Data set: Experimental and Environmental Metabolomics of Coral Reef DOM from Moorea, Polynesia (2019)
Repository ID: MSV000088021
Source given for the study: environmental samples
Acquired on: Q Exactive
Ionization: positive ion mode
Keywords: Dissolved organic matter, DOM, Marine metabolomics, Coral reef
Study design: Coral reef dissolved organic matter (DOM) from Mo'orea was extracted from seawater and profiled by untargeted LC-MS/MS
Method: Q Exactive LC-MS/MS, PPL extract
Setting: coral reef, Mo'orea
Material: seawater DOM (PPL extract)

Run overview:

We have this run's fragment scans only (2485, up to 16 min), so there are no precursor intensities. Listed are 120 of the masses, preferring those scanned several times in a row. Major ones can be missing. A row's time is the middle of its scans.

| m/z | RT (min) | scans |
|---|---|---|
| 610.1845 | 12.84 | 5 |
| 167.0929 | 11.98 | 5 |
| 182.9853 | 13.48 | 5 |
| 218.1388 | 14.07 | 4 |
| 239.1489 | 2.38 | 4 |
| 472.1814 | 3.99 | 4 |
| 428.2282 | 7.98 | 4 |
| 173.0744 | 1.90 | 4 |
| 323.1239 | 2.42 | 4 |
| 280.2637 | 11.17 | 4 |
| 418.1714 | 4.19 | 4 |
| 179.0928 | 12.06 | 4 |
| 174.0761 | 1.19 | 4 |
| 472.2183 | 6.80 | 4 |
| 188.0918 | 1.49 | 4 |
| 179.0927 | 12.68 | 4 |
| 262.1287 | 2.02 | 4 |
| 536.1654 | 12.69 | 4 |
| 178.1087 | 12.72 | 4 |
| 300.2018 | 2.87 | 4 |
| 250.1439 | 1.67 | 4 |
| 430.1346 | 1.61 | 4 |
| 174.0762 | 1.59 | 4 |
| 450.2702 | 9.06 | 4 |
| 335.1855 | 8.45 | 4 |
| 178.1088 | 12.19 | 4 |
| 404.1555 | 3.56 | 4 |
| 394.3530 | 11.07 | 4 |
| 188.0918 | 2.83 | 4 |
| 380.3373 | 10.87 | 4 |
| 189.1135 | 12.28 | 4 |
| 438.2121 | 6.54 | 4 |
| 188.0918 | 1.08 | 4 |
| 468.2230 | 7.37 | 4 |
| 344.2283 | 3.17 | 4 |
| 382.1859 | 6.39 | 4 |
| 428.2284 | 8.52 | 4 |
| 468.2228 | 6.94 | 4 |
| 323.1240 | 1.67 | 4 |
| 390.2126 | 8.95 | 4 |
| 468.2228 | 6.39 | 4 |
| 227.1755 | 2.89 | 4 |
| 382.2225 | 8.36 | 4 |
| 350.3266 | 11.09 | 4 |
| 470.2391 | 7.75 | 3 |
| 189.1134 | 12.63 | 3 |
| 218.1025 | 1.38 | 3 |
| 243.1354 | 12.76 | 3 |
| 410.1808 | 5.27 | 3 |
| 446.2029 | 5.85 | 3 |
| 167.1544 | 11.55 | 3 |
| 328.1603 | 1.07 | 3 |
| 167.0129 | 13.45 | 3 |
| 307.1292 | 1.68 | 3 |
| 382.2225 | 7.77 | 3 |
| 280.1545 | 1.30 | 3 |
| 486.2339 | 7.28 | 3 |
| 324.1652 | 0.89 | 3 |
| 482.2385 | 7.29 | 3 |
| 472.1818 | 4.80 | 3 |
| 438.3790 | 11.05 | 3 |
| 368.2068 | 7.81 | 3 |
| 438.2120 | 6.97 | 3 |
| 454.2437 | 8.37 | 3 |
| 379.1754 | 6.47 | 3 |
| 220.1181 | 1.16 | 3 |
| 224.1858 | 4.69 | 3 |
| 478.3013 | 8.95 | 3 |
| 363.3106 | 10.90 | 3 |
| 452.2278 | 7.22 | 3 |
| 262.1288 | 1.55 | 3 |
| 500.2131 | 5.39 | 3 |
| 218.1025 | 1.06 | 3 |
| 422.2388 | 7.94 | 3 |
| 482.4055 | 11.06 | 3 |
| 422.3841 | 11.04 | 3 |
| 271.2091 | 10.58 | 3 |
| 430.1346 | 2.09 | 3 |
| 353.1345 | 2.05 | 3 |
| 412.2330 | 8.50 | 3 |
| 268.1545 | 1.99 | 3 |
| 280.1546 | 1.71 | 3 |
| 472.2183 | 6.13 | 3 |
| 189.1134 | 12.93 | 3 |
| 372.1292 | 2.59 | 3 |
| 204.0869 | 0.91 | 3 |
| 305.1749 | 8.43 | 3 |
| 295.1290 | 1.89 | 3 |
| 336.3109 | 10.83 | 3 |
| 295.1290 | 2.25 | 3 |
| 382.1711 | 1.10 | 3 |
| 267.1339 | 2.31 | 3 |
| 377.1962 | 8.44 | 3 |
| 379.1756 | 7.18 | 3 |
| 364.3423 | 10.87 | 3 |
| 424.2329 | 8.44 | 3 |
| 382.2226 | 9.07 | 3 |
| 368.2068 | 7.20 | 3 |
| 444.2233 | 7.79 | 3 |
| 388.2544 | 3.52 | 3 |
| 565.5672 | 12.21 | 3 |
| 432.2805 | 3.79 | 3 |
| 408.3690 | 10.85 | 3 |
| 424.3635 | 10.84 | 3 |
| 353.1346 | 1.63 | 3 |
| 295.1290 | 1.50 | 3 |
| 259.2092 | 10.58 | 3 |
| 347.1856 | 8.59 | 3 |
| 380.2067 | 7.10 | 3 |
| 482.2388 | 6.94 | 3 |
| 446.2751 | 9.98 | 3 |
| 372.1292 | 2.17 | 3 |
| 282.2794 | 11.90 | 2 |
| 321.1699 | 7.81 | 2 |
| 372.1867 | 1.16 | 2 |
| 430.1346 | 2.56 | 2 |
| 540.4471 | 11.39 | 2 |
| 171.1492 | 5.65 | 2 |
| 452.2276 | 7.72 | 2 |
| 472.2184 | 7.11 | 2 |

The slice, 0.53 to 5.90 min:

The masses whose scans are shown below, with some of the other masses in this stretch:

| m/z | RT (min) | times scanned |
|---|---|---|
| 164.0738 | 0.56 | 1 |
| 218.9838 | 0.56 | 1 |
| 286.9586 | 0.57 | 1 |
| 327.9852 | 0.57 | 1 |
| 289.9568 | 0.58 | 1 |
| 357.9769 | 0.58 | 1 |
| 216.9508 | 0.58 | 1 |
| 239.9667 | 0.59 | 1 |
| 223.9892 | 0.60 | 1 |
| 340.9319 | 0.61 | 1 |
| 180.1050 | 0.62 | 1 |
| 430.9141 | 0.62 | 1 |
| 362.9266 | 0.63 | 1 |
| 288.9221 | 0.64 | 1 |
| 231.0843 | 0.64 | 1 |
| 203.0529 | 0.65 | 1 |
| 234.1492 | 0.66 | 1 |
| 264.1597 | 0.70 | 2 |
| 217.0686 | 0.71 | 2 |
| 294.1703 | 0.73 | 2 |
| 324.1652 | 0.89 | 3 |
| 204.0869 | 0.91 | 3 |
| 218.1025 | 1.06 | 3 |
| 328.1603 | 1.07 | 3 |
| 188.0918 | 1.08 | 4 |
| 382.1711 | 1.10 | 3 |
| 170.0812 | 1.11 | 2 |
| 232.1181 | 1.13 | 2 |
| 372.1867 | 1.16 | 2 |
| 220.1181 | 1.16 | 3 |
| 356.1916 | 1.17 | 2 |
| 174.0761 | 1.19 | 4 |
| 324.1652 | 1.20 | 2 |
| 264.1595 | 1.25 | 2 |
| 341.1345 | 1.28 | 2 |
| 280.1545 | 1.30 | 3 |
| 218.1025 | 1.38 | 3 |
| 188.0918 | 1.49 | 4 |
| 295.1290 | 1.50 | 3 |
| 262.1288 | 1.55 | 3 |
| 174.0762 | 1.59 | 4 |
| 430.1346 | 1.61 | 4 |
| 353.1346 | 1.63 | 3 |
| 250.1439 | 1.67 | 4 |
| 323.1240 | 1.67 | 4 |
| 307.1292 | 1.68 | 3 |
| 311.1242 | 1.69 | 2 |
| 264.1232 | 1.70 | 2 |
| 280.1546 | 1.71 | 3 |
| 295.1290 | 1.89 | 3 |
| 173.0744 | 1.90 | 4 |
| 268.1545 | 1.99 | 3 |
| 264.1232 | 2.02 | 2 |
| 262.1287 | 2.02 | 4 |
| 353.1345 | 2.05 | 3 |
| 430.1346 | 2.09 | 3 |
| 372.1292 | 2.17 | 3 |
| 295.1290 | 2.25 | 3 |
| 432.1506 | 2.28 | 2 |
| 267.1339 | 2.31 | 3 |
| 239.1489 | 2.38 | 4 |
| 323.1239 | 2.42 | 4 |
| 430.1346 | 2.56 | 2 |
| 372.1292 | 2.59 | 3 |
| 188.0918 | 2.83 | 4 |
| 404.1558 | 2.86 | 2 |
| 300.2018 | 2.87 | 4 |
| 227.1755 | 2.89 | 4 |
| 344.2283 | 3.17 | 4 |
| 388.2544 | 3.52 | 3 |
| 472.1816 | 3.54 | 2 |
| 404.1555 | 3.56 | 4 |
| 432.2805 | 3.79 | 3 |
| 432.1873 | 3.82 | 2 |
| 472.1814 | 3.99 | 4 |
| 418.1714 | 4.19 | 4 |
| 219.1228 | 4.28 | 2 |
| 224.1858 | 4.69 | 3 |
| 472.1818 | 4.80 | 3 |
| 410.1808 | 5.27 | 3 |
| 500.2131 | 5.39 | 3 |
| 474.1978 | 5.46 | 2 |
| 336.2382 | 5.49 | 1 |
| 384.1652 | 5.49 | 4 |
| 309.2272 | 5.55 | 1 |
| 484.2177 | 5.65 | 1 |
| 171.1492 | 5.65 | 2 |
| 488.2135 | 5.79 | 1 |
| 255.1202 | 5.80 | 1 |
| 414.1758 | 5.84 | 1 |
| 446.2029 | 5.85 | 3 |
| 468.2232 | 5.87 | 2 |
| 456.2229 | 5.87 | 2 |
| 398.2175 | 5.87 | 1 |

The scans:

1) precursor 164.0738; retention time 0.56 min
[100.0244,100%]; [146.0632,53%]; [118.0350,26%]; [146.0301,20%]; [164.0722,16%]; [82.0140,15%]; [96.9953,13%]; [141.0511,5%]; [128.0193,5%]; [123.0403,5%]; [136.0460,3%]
Tentative composition C6H14NO2S+. This ion alone may not settle the call. Some main peaks are unassigned, so the spectrum may be mixed.

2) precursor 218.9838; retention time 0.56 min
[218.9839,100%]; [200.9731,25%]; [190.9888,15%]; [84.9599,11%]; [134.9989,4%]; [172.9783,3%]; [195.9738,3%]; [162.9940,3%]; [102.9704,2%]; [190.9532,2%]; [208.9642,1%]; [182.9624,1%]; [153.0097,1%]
Reads as calcium adduct ion (CaC8H5NO4+).

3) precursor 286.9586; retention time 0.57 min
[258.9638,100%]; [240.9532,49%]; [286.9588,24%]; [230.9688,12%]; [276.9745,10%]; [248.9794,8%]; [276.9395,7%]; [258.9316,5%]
Likely inorganic or metal-containing ion.

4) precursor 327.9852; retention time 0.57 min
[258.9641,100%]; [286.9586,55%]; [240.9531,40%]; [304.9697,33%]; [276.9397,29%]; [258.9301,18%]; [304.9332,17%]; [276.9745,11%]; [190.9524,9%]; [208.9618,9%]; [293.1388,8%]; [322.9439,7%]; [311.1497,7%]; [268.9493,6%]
Likely inorganic or metal-containing ion. This scan alone may not settle the call.

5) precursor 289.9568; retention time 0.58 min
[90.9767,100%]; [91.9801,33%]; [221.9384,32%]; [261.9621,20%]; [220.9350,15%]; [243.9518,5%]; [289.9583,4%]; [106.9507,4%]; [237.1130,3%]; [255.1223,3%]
Likely inorganic or metal-containing ion.

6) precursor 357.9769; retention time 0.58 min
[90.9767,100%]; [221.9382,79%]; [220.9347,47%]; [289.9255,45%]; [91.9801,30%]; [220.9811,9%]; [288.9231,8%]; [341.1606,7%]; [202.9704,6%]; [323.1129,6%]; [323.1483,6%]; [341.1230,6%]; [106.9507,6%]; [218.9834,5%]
Likely inorganic or metal-containing ion.

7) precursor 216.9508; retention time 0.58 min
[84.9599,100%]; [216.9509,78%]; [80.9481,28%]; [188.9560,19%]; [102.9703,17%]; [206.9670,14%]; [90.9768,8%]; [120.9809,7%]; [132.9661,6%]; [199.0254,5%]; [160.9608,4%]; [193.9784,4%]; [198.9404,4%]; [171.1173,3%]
Likely inorganic or metal-containing ion.

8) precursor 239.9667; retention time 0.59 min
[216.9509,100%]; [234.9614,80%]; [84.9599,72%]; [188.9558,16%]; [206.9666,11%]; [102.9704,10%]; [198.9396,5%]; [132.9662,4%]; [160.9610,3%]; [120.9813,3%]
Likely inorganic or metal-containing ion.

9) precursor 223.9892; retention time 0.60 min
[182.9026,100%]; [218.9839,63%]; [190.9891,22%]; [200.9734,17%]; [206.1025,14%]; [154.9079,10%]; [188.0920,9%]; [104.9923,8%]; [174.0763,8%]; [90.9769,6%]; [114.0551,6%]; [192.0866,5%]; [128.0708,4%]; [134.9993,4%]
Likely inorganic or metal-containing ion.

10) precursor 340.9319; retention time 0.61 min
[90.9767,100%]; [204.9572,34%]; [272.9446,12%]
Likely inorganic or metal-containing ion.

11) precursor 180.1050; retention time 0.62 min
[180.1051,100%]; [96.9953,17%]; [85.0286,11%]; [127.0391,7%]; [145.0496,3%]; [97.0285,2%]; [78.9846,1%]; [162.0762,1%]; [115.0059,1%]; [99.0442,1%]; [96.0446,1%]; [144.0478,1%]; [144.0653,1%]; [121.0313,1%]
Formula: undetermined. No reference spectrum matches.

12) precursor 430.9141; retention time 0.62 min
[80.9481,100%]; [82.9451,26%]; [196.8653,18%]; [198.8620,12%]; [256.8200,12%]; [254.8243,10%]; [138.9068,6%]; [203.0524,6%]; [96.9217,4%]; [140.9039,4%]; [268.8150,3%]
Likely salt cluster ion.

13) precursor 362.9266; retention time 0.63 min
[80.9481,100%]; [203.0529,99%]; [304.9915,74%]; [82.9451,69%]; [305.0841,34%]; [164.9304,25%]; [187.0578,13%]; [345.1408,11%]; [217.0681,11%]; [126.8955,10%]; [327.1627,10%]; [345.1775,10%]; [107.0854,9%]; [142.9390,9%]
Likely salt cluster ion. This scan alone may not settle the call.

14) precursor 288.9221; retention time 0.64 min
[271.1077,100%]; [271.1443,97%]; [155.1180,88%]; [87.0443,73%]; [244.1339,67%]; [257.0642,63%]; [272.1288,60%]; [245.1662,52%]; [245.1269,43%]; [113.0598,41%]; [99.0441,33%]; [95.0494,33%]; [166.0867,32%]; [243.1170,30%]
Likely inorganic or metal-containing ion. This scan alone may not settle the call.

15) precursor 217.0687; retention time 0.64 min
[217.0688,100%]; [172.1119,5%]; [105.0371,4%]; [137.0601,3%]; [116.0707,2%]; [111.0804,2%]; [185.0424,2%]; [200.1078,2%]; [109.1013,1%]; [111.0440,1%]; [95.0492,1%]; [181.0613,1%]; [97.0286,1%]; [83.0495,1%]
Tentative composition C7H14NaO6+. This scan alone may not settle the call.

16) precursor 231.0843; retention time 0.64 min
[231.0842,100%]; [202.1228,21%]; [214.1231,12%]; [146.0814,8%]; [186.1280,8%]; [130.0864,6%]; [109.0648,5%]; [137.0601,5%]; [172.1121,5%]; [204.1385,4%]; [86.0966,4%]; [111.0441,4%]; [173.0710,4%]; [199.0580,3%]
Losses from the precursor: CH4O to 199.0580. By mass alone: 109.0648 C7H9O+. Formula: undetermined. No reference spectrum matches.

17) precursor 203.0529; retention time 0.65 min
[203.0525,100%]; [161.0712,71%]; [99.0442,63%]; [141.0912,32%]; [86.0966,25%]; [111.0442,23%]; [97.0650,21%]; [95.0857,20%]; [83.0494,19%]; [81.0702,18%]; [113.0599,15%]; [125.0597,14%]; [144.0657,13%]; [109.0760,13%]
Formula: undetermined. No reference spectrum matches.

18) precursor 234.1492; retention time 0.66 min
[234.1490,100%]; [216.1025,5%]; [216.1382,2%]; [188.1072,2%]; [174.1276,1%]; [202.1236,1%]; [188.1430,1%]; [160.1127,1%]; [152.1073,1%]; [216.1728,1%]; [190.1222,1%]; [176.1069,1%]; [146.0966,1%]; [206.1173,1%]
Composition C14H20NO2+; not identified further.
Peaks: m/z 234.1490 C14H20NO2+ precursor; m/z 216.1382 C14H18NO+ (loss of H2O); m/z 206.1173 C12H16NO2+ (loss of C2H4); m/z 202.1236 C13H16NO+ (loss of CH4O); m/z 190.1222 C12H16NO+ (loss of C2H4O); m/z 188.1430 C13H18N+ (loss of CH2O2); m/z 188.1072 C12H14NO+ (loss of C2H6O); m/z 176.1069 C11H14NO+ (loss of C3H6O); m/z 174.1276 C12H16N+ (loss of C2H4O2); m/z 160.1127 C11H14N+ (loss of C3H6O2); m/z 152.1073 C9H14NO+ (loss of C5H6O); m/z 146.0966 C10H12N+ (loss of C4H8O2)

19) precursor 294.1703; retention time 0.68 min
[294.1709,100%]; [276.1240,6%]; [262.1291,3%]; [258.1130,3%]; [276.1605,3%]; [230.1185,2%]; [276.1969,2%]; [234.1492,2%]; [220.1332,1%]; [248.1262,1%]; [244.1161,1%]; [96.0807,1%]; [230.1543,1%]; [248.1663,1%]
Composition C16H24NO4+; not identified further. This scan alone may not settle the call.

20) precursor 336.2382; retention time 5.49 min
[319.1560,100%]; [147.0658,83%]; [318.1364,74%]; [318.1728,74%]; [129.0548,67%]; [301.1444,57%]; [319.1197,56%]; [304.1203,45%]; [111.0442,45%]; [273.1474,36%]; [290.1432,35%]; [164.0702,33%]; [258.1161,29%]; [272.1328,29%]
Composition C16H34NO6+; not identified further. This scan alone may not settle the call.

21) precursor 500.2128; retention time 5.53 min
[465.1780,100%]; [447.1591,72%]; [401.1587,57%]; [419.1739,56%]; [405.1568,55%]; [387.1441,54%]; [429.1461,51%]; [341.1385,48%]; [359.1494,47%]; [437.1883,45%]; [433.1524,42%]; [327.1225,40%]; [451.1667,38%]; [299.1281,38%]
Composition C23H34NO11+; not identified further.
Peaks: m/z 437.1883 C18H31NO11+•; m/z 401.1587 C22H25O7+; m/z 387.1441 C21H23O7+; m/z 359.1494 C20H23O6+; m/z 341.1385 C20H21O5+

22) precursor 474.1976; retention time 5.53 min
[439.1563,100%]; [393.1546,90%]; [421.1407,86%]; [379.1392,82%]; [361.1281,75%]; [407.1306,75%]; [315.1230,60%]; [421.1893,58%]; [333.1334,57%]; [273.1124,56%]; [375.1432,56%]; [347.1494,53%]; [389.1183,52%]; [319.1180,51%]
Composition C21H32NO11+; not identified further.
Peaks: m/z 393.1546 C20H25O8+; m/z 379.1392 C19H23O8+; m/z 375.1432 C20H23O7+; m/z 361.1281 C19H21O7+; m/z 347.1494 C19H23O6+; m/z 333.1334 C18H21O6+; m/z 315.1230 C18H19O5+

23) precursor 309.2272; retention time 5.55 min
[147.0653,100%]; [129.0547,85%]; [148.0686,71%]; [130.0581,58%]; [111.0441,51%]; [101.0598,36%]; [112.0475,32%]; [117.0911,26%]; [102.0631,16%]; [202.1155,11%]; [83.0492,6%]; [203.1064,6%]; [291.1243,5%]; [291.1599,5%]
Tentative composition C15H33O6+.
Peaks: m/z 147.0653 C6H11O4+; m/z 129.0547 C6H9O3+; m/z 117.0911 C6H13O2+; m/z 111.0441 C6H7O2+; m/z 101.0598 C5H9O2+; m/z 83.0492 C5H7O+

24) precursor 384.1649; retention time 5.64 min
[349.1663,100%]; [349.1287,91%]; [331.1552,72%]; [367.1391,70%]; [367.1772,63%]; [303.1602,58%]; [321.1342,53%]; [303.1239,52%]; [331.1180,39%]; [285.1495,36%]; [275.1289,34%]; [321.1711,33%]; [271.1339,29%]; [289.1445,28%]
C18H26NO8+; most likely C18H22O8 as [M+NH4]+. No structure assigned.
Peaks: m/z 367.1391 C18H23O8+ (loss of NH3); m/z 349.1287 C18H21O7+ (loss of H2O + NH3); m/z 331.1180 C18H19O6+ (loss of 2 H2O + NH3); m/z 321.1342 C17H21O6+ (loss of CH5NO2); m/z 303.1239 C17H19O5+; m/z 289.1445 C17H21O4+ (loss of CH5NO4); m/z 275.1289 C16H19O4+; m/z 271.1339 C17H19O3+

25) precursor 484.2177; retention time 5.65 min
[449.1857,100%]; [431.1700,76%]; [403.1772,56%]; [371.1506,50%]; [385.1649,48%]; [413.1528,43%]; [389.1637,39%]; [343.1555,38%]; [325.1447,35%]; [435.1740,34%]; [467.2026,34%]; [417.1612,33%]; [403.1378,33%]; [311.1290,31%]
Composition C23H34NO10+; not identified further.
Peaks: m/z 431.1700 C23H27O8+ (loss of 2 H2O + NH3); m/z 403.1378 C21H23O8+; m/z 385.1649 C22H25O6+; m/z 371.1506 C21H23O6+; m/z 343.1555 C20H23O5+; m/z 325.1447 C20H21O4+

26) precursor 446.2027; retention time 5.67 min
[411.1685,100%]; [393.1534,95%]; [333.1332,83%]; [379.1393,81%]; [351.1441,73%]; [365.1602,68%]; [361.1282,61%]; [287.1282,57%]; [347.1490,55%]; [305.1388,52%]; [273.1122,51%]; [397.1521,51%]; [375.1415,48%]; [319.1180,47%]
C20H32NO10+; most likely C20H28O10 as [M+NH4]+. No structure assigned.
Peaks: m/z 393.1534 C20H25O8+ (loss of 2 H2O + NH3); m/z 379.1393 C19H23O8+; m/z 365.1602 C19H25O7+; m/z 361.1282 C19H21O7+; m/z 351.1441 C18H23O7+; m/z 347.1490 C19H23O6+; m/z 333.1332 C18H21O6+; m/z 319.1180 C17H19O6+; m/z 305.1388 C17H21O5+; m/z 287.1282 C17H19O4+

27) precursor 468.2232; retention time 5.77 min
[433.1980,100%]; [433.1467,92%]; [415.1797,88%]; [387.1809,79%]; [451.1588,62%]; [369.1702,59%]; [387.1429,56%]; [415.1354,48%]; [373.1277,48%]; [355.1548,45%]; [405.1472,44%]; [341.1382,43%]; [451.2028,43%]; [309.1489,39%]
C23H34NO9+; most likely C23H30O9 as [M+NH4]+. No structure assigned.

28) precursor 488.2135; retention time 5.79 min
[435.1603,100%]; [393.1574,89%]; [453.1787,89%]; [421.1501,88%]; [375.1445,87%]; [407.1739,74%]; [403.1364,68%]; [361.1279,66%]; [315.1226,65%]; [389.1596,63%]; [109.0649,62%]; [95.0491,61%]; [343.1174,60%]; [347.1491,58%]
Composition C22H34NO11+; not identified further.
Peaks: m/z 421.1501 C21H25O9+; m/z 389.1596 C21H25O7+; m/z 375.1445 C20H23O7+; m/z 361.1279 C19H21O7+; m/z 347.1491 C19H23O6+; m/z 343.1174 C19H19O6+; m/z 109.0649 C7H9O+; m/z 95.0491 C6H7O+

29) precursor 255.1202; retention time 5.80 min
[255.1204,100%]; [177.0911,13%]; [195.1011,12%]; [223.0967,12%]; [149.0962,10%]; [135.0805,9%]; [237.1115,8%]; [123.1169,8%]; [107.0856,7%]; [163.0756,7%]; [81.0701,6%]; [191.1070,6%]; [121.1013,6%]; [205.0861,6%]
Tentative composition C11H20NaO5+.
Peaks: m/z 255.1204 C11H20NaO5+ precursor; m/z 195.1011 C11H15O3+; m/z 177.0911 C11H13O2+; m/z 163.0756 C10H11O2+; m/z 149.0962 C10H13O+; m/z 135.0805 C9H11O+; m/z 123.1169 C9H15+; m/z 121.1013 C9H13+; m/z 107.0856 C8H11+; m/z 81.0701 C6H9+

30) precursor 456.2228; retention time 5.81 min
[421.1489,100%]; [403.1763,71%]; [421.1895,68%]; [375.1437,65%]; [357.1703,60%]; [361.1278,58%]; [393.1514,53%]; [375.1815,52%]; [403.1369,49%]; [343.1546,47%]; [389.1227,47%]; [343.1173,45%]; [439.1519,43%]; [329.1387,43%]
C22H34NO9+; most likely C22H30O9 as [M+NH4]+. No structure assigned.
Peaks: m/z 403.1763 C22H27O7+ (loss of 2 H2O + NH3); m/z 375.1815 C21H27O6+; m/z 375.1437 C20H23O7+; m/z 361.1278 C19H21O7+; m/z 357.1703 C21H25O5+; m/z 343.1546 C20H23O5+; m/z 343.1173 C19H19O6+; m/z 329.1387 C19H21O5+

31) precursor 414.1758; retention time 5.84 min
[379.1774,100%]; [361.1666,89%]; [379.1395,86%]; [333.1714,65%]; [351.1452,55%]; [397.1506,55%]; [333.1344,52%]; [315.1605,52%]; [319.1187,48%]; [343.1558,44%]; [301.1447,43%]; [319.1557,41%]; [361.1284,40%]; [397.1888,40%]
C19H28NO9+; most likely C19H24O9 as [M+NH4]+. No structure assigned.
Peaks: m/z 397.1506 C19H25O9+ (loss of NH3); m/z 379.1395 C19H23O8+ (loss of H2O + NH3); m/z 361.1284 C19H21O7+ (loss of 2 H2O + NH3); m/z 351.1452 C18H23O7+ (loss of CH5NO2); m/z 333.1344 C18H21O6+; m/z 319.1187 C17H19O6+; m/z 301.1447 C18H21O4+

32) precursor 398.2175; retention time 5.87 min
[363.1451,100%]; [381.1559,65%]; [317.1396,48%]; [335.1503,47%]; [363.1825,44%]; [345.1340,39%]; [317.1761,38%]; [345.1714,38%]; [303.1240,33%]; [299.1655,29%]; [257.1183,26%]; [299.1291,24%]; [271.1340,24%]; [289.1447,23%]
Tentative composition C20H32NO7+. This scan alone may not settle the call.

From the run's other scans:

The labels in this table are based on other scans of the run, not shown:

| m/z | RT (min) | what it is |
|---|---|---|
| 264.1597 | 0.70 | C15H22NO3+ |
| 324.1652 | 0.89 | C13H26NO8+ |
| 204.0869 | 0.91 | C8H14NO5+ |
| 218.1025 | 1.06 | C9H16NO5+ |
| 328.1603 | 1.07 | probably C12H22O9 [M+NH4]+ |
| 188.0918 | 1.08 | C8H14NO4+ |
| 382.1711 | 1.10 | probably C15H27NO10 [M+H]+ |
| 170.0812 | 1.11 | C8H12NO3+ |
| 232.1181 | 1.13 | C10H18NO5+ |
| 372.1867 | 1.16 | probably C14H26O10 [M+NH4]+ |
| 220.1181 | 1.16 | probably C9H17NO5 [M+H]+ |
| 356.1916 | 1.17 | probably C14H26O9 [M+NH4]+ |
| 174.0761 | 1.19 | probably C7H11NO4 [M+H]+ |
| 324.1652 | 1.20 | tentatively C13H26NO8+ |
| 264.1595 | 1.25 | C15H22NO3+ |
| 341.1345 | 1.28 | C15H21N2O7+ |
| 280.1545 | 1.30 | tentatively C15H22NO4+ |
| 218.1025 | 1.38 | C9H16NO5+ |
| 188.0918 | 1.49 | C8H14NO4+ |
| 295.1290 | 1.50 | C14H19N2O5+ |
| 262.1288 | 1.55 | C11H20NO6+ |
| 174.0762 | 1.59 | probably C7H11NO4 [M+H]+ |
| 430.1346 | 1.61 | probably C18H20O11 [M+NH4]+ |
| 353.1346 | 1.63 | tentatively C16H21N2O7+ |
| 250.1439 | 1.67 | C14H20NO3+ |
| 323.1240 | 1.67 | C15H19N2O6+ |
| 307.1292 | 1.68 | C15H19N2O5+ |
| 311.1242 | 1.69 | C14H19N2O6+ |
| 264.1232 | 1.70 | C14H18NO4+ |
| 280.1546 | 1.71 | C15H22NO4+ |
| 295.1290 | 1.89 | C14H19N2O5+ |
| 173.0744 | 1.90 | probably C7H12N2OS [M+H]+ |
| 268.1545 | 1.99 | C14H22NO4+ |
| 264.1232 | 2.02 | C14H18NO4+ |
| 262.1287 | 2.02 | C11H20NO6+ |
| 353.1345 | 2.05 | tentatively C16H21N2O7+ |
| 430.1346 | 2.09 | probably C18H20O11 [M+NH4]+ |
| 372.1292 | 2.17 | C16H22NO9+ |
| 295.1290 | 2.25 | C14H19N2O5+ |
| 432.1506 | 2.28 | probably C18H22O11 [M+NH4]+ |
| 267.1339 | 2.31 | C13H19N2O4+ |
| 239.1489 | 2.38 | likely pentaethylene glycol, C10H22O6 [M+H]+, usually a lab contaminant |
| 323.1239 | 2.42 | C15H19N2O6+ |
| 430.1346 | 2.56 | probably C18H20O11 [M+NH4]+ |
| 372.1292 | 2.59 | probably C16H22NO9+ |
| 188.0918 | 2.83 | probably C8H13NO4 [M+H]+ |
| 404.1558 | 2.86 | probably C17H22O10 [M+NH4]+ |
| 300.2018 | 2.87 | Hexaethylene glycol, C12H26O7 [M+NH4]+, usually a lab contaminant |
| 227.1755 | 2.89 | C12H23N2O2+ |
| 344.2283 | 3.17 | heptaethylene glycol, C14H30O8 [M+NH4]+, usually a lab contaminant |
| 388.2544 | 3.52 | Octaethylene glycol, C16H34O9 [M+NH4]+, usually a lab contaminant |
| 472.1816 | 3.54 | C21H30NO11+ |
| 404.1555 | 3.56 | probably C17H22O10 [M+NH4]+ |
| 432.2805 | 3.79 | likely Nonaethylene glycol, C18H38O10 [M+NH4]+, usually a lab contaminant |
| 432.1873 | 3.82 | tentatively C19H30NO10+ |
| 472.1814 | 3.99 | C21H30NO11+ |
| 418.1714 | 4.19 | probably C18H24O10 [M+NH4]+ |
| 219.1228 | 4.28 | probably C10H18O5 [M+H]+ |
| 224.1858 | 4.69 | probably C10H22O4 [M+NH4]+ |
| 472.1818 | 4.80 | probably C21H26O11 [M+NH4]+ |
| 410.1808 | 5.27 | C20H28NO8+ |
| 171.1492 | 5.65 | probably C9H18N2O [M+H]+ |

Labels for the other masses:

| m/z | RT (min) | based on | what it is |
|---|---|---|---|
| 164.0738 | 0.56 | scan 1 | tentatively C6H14NO2S+ (the spectrum may be mixed) |
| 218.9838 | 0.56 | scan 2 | probably a calcium adduct ion |
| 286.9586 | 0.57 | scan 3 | probably an inorganic or metal-containing ion |
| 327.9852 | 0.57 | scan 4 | probably an inorganic or metal-containing ion |
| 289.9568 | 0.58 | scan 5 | probably an inorganic or metal-containing ion |
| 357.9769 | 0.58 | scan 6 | probably an inorganic or metal-containing ion |
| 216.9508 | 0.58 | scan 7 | probably an inorganic or metal-containing ion |
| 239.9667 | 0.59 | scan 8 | probably an inorganic or metal-containing ion |
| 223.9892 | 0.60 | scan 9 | probably an inorganic or metal-containing ion |
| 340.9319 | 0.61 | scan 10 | probably an inorganic or metal-containing ion |
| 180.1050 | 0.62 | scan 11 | unassigned |
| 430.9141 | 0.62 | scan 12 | probably a salt cluster ion |
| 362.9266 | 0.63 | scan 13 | probably a salt cluster ion |
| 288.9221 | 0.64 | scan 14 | probably an inorganic or metal-containing ion |
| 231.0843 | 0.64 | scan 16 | unassigned |
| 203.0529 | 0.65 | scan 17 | unassigned |
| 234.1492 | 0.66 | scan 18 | C14H20NO2+ |
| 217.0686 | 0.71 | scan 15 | tentatively C7H14NaO6+ |
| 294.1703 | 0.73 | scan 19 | probably C16H24NO4+ |
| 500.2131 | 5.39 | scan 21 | C23H34NO11+ |
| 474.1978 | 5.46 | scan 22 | C21H32NO11+ |
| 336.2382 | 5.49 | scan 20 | probably C16H34NO6+ |
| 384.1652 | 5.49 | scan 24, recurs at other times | probably C18H22O8 [M+NH4]+ (perhaps background, or a peak's tail) |
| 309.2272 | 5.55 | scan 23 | tentatively C15H33O6+ |
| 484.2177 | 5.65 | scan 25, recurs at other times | C23H34NO10+ (perhaps background, or a peak's tail) |
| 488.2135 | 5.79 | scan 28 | C22H34NO11+ |
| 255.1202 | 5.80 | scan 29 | tentatively C11H20NaO5+ |
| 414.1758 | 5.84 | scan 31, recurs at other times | probably C19H24O9 [M+NH4]+ (perhaps background, or a peak's tail) |
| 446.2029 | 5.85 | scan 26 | probably C20H28O10 [M+NH4]+ |
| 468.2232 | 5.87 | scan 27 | probably C23H30O9 [M+NH4]+ |
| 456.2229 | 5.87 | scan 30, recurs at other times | probably C22H30O9 [M+NH4]+ (perhaps background, or a peak's tail) |
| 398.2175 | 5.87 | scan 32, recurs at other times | tentatively C20H32NO7+ (perhaps background, or a peak's tail) |